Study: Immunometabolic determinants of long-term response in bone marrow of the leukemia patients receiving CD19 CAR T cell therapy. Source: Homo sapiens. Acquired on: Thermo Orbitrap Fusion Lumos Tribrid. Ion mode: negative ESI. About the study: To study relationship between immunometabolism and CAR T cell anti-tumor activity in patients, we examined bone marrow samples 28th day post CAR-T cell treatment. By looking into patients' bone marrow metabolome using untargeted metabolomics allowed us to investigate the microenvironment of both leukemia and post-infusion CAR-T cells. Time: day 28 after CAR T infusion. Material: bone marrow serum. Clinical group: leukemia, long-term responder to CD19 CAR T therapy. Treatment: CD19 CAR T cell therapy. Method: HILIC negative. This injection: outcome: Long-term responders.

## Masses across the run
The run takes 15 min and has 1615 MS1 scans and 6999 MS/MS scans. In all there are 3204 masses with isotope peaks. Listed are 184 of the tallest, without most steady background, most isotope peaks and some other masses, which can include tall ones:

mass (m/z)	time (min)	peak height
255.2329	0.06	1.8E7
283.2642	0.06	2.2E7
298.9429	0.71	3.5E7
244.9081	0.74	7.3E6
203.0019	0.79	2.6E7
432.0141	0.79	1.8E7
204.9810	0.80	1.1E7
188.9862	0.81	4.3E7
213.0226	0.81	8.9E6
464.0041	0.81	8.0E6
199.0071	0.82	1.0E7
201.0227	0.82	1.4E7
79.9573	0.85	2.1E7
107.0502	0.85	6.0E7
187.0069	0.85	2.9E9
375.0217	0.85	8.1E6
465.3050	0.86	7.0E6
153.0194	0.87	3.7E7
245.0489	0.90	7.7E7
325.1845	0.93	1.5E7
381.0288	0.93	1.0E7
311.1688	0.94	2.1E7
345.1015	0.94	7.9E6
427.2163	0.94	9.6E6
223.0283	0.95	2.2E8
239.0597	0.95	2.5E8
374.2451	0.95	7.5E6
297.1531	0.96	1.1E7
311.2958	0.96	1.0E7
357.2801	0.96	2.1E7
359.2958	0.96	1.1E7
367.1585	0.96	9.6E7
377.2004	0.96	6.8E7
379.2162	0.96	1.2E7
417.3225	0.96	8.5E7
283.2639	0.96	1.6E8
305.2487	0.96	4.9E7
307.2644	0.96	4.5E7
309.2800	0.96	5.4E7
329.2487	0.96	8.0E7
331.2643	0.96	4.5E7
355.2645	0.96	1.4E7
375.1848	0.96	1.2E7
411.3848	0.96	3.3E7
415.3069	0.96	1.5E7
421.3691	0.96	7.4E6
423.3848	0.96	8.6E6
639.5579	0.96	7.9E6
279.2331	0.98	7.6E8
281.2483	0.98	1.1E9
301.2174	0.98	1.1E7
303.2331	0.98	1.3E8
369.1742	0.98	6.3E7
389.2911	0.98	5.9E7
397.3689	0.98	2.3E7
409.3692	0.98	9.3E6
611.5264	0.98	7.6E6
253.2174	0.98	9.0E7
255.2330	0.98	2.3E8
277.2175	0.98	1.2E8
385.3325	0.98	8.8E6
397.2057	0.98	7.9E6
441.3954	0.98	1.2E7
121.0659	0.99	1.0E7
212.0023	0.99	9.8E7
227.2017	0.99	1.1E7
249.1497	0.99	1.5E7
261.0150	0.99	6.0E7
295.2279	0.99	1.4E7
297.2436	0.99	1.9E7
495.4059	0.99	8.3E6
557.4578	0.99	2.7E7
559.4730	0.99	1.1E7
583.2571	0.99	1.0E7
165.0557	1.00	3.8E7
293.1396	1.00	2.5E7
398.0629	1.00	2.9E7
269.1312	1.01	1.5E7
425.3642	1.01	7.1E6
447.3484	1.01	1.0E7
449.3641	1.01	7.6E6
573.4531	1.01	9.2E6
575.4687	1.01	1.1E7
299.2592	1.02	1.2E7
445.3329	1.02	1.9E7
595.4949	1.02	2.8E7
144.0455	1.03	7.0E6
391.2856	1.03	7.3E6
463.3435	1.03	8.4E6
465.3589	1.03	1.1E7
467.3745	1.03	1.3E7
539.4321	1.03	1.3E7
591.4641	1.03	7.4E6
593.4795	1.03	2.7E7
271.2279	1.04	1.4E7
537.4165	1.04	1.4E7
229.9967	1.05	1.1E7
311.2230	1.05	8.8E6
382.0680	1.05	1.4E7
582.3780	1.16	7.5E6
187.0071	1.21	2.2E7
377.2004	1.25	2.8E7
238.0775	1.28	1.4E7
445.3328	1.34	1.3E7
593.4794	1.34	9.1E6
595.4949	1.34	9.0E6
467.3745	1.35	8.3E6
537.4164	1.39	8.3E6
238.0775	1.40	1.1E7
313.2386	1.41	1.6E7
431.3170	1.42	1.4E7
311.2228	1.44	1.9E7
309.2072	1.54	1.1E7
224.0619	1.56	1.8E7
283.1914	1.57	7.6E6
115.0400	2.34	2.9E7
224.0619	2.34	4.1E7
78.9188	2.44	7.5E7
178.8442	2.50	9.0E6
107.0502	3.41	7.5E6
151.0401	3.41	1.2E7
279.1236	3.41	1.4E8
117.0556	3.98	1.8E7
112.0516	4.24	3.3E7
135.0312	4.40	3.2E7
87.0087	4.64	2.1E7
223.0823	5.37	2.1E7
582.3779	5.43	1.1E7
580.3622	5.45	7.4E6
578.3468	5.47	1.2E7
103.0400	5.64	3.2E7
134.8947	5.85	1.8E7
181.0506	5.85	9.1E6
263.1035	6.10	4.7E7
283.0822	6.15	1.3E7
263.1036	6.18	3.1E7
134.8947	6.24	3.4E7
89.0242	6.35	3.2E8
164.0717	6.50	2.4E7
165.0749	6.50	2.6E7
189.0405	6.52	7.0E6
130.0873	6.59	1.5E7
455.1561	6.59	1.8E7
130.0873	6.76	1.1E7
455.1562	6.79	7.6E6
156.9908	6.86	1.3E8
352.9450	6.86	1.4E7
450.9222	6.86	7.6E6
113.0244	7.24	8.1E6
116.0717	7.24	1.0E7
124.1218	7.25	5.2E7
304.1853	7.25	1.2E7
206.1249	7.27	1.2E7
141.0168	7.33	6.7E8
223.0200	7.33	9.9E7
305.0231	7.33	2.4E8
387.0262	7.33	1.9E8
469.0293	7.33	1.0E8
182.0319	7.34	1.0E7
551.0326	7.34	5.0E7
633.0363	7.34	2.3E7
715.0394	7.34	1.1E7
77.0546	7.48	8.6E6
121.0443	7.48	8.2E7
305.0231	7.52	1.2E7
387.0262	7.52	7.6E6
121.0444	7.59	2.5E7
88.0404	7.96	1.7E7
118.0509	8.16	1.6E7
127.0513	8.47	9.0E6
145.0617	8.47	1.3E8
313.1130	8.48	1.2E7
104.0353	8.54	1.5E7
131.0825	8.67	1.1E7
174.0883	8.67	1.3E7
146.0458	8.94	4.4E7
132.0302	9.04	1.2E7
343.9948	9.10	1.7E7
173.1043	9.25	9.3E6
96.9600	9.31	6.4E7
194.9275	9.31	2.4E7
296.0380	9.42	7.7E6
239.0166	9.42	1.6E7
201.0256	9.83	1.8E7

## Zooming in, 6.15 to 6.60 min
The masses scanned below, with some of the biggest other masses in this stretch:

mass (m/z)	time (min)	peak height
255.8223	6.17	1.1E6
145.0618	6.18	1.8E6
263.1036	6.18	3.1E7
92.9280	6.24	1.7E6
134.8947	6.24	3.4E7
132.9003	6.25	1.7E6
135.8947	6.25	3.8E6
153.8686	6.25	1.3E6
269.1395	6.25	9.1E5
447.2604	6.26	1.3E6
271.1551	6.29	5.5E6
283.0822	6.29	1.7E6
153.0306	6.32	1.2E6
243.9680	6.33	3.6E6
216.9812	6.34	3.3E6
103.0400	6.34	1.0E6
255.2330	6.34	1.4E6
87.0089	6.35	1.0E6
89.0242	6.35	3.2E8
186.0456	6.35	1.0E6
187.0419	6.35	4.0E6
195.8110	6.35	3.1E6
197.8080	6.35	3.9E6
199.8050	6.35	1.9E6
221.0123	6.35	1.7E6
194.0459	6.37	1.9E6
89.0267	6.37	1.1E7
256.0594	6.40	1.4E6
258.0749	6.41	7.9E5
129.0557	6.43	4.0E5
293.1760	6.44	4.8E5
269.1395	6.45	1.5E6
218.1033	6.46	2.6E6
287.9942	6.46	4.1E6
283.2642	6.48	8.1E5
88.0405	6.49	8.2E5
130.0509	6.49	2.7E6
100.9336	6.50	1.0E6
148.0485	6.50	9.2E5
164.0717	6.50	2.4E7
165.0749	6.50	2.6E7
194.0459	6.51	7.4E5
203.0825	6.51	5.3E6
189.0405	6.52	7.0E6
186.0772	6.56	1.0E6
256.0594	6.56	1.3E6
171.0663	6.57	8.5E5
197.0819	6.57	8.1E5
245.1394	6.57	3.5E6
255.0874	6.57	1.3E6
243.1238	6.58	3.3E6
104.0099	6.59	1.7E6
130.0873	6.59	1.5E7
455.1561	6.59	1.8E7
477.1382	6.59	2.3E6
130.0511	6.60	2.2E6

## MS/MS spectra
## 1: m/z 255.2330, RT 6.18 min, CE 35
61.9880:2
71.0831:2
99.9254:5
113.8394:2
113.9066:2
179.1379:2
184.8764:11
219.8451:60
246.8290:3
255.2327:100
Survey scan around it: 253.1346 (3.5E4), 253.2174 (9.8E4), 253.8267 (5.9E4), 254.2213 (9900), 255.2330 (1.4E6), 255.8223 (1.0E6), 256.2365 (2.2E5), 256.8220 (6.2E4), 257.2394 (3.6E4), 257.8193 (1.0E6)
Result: Ion formula C16H31O2-; adduct and structure open.

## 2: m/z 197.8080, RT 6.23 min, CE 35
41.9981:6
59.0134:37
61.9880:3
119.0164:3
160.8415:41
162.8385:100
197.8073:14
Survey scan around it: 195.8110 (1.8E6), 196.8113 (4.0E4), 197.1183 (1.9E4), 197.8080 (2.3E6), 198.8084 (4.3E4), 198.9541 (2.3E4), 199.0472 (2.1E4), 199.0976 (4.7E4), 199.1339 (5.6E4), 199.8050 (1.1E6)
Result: Reads as inorganic or metal-containing ion. Estimated probability 0.80.

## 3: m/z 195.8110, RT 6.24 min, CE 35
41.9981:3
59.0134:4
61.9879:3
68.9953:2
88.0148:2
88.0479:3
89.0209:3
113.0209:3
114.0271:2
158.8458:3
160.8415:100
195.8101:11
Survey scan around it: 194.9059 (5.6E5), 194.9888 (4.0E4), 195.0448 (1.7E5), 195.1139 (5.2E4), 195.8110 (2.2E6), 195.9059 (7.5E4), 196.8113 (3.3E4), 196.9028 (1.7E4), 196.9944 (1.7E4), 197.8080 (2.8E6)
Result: Reads as inorganic or metal-containing ion. This scan alone may not settle the call. Estimated probability 0.78.

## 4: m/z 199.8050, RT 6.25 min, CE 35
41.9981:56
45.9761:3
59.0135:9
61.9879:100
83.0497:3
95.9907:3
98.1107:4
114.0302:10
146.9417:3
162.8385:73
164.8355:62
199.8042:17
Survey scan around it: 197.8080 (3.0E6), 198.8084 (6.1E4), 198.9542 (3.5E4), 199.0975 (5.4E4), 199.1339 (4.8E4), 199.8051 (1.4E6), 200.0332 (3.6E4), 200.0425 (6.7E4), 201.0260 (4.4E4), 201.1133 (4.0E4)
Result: Reads as inorganic or metal-containing ion. Estimated probability 0.80.

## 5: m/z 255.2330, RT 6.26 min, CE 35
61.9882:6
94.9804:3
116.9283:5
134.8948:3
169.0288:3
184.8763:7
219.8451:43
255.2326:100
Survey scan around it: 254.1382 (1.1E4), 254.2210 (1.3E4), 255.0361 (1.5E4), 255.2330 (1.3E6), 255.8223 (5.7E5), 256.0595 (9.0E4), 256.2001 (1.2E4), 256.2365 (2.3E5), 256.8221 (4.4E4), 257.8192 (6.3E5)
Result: Best ion formula, uncertain: C16H31O2-.

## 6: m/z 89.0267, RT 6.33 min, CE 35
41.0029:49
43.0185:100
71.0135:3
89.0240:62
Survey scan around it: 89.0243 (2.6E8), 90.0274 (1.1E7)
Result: Formula: undetermined. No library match.

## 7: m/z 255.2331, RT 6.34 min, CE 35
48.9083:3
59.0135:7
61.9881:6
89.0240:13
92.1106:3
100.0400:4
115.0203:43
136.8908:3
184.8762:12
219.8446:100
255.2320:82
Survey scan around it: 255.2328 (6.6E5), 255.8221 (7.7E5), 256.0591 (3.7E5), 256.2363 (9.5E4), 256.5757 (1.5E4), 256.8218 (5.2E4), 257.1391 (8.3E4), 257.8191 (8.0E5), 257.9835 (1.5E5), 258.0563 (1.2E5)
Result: Best ion formula, uncertain: C16H31O2-. The spectrum may be mixed.

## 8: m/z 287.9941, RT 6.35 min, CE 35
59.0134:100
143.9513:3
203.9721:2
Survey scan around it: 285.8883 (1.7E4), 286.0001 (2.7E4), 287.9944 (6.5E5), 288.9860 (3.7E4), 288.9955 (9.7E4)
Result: By mass alone: 59.0134 C2H3O2-. Candidate ion formulas, none certain: C8H8N3O5P2- 0.32. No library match.

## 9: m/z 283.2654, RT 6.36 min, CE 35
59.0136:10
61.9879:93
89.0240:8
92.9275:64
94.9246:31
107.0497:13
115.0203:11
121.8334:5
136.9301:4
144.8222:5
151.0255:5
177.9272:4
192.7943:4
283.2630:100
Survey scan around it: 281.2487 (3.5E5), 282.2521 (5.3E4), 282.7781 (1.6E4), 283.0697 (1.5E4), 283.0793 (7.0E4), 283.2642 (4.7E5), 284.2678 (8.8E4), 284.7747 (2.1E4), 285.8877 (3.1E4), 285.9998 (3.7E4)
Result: Best ion formula, uncertain: C18H35O2-. Much of the strong signal is not assigned to this ion.

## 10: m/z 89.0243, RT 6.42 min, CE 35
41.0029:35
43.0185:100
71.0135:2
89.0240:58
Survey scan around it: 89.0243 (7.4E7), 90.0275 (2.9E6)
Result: Ion formula C3H5O3-; adduct and structure open. Estimated probability 1.00.
Peak formulas, by exact mass: 89.0240: precursor; 43.0185: C2H3O- loss of CH2O2; 41.0029: C2HO- loss of CH4O2

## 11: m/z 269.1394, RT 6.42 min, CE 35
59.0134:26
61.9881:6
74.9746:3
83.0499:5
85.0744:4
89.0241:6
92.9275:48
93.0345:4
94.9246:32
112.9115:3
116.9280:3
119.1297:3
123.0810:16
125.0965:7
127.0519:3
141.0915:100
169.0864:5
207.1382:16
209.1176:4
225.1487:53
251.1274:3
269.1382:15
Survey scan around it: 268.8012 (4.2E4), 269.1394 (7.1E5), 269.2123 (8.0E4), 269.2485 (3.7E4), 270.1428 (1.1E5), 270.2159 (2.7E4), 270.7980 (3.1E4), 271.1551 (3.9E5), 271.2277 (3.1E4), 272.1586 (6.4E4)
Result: Ion C14H21O5-, likely [M-H]- of C14H22O5; structure open. Estimated probability 0.75.
Peak formulas, by exact mass: 269.1382: precursor; 225.1487: C13H21O3- loss of CO2; 207.1382: C13H19O2- loss of CH2O3; 169.0864: C9H13O3- loss of C5H8O2; 141.0915: C8H13O2- loss of C6H8O3; 125.0965: C8H13O- loss of C6H8O4; 123.0810: C8H11O- loss of C6H10O4; 89.0241: C3H5O3- loss of C11H16O2; 83.0499: C5H7O- loss of C9H14O4; 59.0134: C2H3O2-

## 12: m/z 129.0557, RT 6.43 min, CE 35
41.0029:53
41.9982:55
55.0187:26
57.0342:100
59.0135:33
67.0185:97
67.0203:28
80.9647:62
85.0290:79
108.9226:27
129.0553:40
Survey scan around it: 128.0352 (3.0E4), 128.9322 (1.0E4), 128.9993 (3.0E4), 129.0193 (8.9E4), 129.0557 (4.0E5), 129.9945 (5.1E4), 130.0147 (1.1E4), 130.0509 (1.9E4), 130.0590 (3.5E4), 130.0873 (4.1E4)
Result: Ion formula C6H9O3-; adduct and structure open. Estimated probability 1.00.
Peak formulas, by exact mass: 129.0553: precursor; 85.0290: C4H5O2- loss of C2H4O; 67.0185: C4H3O- loss of C2H6O2; 59.0135: C2H3O2- loss of C4H6O; 57.0342: C3H5O- loss of C3H4O2; 55.0187: C3H3O- loss of C3H6O2; 41.0029: C2HO- loss of C4H8O2

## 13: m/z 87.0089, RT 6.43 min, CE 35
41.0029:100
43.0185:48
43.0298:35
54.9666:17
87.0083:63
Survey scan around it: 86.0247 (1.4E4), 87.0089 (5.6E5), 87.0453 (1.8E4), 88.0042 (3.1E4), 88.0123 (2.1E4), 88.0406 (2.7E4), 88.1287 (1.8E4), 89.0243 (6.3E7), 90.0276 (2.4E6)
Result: Ion formula C3H3O3-; adduct and structure open. Estimated probability 1.00.
Peak formulas, by exact mass: 87.0083: precursor; 43.0185: C2H3O- loss of CO2; 41.0029: C2HO- loss of CH2O2

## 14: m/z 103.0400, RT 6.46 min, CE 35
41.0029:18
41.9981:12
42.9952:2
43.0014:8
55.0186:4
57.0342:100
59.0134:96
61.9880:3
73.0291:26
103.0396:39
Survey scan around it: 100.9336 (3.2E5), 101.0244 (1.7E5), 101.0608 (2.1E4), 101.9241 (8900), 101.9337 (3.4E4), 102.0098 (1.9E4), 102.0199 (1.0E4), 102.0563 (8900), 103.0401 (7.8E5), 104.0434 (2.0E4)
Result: Ion formula C4H7O3-; adduct and structure open. Estimated probability 1.00.
Peak formulas, by exact mass: 103.0396: precursor; 73.0291: C3H5O2- loss of CH2O; 59.0134: C2H3O2- loss of C2H4O; 57.0342: C3H5O- loss of CH2O2; 41.0029: C2HO- loss of C2H6O2

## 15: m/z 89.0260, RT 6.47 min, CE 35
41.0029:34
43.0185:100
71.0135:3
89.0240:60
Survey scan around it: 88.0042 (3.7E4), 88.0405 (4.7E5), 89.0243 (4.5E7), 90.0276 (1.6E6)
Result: Ion formula C3H5O3-; adduct and structure open. Estimated probability 0.92.
Peak formulas, by exact mass: 89.0240: precursor; 43.0185: C2H3O- loss of CH2O2; 41.0029: C2HO- loss of CH4O2

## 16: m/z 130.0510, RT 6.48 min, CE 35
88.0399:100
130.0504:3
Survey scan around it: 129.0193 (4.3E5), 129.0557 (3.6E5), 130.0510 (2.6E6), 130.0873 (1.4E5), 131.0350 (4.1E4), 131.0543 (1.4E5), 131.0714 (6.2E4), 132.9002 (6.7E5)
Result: Ion formula C5H8NO3-; adduct and structure open. Estimated probability 1.00. Class: Carboxylic acids and derivatives.
Peak formulas, by exact mass: 130.0504: precursor; 88.0399: C3H6NO2- loss of C2H2O

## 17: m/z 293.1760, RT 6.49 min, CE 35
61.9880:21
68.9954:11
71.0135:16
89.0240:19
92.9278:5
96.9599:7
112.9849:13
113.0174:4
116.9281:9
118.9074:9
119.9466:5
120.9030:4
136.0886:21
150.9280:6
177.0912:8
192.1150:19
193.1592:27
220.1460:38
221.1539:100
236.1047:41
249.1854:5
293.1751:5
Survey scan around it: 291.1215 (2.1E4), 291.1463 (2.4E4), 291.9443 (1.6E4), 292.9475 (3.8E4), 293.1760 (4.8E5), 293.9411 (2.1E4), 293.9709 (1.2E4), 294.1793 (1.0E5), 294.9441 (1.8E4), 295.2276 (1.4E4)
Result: Ion formula C17H25O4-; adduct and structure open. Estimated probability 1.00. Class: Prenol lipids.
Peak formulas, by exact mass: 293.1751: precursor; 249.1854: C16H25O2- loss of CO2; 236.1047: C13H16O4-•; 221.1539: C14H21O2- loss of C3H4O2; 220.1460: C14H20O2-•; 193.1592: C13H21O- loss of C4H4O3; 192.1150: C12H16O2-•; 177.0912: C11H13O2- loss of C6H12O2; 136.0886: C9H12O-•; 89.0240: C3H5O3-; 71.0135: C3H3O2-

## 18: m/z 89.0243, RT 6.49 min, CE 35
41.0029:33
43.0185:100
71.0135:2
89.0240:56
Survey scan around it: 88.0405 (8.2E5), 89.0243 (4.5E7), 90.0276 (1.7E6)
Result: Ion formula C3H5O3-; adduct and structure open. Estimated probability 1.00.
Peak formulas, by exact mass: 89.0240: precursor; 43.0185: C2H3O- loss of CH2O2; 41.0029: C2HO- loss of CH4O2

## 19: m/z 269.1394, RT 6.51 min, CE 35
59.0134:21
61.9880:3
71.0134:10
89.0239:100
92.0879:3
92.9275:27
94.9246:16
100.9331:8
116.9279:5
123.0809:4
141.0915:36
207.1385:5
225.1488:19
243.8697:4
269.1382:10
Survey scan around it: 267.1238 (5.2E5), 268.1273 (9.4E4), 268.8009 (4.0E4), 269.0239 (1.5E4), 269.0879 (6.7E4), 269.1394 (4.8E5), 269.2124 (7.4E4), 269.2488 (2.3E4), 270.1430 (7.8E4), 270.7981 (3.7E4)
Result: Ion C14H21O5-, likely [M-H]- of C14H22O5; structure open. Estimated probability 0.73.
Peak formulas, by exact mass: 269.1382: precursor; 225.1488: C13H21O3- loss of CO2; 207.1385: C13H19O2- loss of CH2O3; 141.0915: C8H13O2- loss of C6H8O3; 123.0809: C8H11O- loss of C6H10O4; 89.0239: C3H5O3- loss of C11H16O2; 71.0134: C3H3O2- loss of C11H18O3; 59.0134: C2H3O2-

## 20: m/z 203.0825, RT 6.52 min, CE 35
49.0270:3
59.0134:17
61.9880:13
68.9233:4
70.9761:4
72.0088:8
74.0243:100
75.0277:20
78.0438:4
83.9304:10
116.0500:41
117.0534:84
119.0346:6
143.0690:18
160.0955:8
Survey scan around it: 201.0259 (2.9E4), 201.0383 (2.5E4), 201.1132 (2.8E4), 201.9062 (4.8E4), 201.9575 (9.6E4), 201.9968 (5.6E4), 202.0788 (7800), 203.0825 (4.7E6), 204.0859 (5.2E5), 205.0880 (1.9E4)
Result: Ion formula C11H11N2O2-; adduct and structure open. Estimated probability 1.00. Class: Indoles and derivatives.
Peak formulas, by exact mass: 116.0500: C8H6N- loss of C3H5NO2; 74.0243: C2H4NO2- loss of C9H7N; 72.0088: C2H2NO2- loss of C9H9N; 59.0134: C2H3O2- loss of C9H8N2

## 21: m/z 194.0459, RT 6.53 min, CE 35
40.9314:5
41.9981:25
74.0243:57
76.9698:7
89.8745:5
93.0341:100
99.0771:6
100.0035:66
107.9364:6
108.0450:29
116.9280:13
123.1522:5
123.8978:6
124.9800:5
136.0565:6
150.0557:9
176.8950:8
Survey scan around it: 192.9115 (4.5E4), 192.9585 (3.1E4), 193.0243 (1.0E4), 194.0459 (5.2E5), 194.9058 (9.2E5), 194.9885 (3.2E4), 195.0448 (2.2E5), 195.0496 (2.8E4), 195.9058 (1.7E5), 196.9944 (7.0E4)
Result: Ion formula C9H8NO4-; adduct and structure open. Estimated probability 1.00. Class: Carboxylic acids and derivatives.
Peak formulas, by exact mass: 150.0557: C8H8NO2- loss of CO2; 108.0450: C6H6NO- loss of C3H2O3; 100.0035: C3H2NO3- loss of C6H6O; 93.0341: C6H5O- loss of C3H3NO3; 74.0243: C2H4NO2- loss of C7H4O2; 41.9981: CNO- loss of C8H8O3

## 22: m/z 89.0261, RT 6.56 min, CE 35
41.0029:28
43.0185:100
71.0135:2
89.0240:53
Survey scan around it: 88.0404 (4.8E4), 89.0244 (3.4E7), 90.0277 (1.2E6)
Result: Ion formula C3H5O3-; adduct and structure open. Estimated probability 0.92.
Peak formulas, by exact mass: 89.0240: precursor; 43.0185: C2H3O- loss of CH2O2; 41.0029: C2HO- loss of CH4O2

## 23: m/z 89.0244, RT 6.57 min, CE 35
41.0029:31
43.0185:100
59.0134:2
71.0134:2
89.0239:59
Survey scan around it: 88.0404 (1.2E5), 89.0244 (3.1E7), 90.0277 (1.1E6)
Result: Ion formula C3H5O3-; adduct and structure open. Estimated probability 1.00.
Peak formulas, by exact mass: 89.0239: precursor; 43.0185: C2H3O- loss of CH2O2; 41.0029: C2HO- loss of CH4O2

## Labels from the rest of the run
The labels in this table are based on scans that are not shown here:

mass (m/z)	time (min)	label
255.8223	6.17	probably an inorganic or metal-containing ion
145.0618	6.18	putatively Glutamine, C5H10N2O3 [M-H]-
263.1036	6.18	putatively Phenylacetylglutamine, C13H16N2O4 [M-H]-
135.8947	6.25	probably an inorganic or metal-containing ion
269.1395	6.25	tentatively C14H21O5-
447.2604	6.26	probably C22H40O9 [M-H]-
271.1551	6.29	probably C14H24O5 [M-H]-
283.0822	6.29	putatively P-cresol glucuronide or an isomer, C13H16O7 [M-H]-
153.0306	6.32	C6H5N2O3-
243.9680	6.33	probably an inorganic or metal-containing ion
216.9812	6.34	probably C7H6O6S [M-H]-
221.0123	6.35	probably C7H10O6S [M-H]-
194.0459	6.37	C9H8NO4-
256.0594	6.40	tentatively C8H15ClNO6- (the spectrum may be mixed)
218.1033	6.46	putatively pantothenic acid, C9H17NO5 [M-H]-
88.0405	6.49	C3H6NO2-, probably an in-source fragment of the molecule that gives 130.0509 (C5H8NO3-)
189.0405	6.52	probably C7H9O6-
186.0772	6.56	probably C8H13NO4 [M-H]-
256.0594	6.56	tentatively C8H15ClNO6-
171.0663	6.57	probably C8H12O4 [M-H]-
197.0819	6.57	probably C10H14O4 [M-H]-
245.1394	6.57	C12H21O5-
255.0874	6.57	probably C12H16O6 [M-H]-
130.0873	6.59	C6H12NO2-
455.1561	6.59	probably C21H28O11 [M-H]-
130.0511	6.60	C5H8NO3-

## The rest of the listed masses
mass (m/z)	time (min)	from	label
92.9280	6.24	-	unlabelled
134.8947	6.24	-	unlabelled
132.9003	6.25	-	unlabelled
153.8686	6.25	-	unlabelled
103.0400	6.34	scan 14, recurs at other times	C4H7O3- (perhaps background, or a peak's tail)
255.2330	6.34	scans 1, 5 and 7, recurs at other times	probably C16H31O2- (perhaps background, or a peak's tail)
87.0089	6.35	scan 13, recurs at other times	C3H3O3- (perhaps background, or a peak's tail)
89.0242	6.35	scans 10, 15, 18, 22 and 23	C3H5O3-
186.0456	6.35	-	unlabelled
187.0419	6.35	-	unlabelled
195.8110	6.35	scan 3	probably an inorganic or metal-containing ion
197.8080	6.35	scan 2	probably an inorganic or metal-containing ion
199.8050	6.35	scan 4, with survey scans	probably an isotope peak of 197.8080
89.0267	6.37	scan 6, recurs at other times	unlabelled (perhaps background, or a peak's tail)
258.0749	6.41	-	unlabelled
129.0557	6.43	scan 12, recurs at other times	C6H9O3- (perhaps background, or a peak's tail)
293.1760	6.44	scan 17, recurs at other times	C17H25O4- (perhaps background, or a peak's tail)
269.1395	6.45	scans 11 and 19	probably C14H22O5 [M-H]-
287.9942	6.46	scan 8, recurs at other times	unlabelled (perhaps background, or a peak's tail)
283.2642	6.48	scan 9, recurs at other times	tentatively C18H35O2- (the spectrum may be mixed) (perhaps background, or a peak's tail)
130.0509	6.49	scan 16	C5H8NO3-
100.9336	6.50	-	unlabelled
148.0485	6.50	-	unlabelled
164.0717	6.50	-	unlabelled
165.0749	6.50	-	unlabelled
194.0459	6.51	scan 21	C9H8NO4-
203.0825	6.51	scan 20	C11H11N2O2-
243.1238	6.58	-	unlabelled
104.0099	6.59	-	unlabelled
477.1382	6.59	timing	probably [M+Na-2H]- of the molecule that gives 455.1561 (C21H28O11)

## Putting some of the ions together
- At 6.59 min, 2 masses probably come from one molecule, C21H28O11: 455.1561 [M-H]- and 477.1382 [M+Na-2H]-.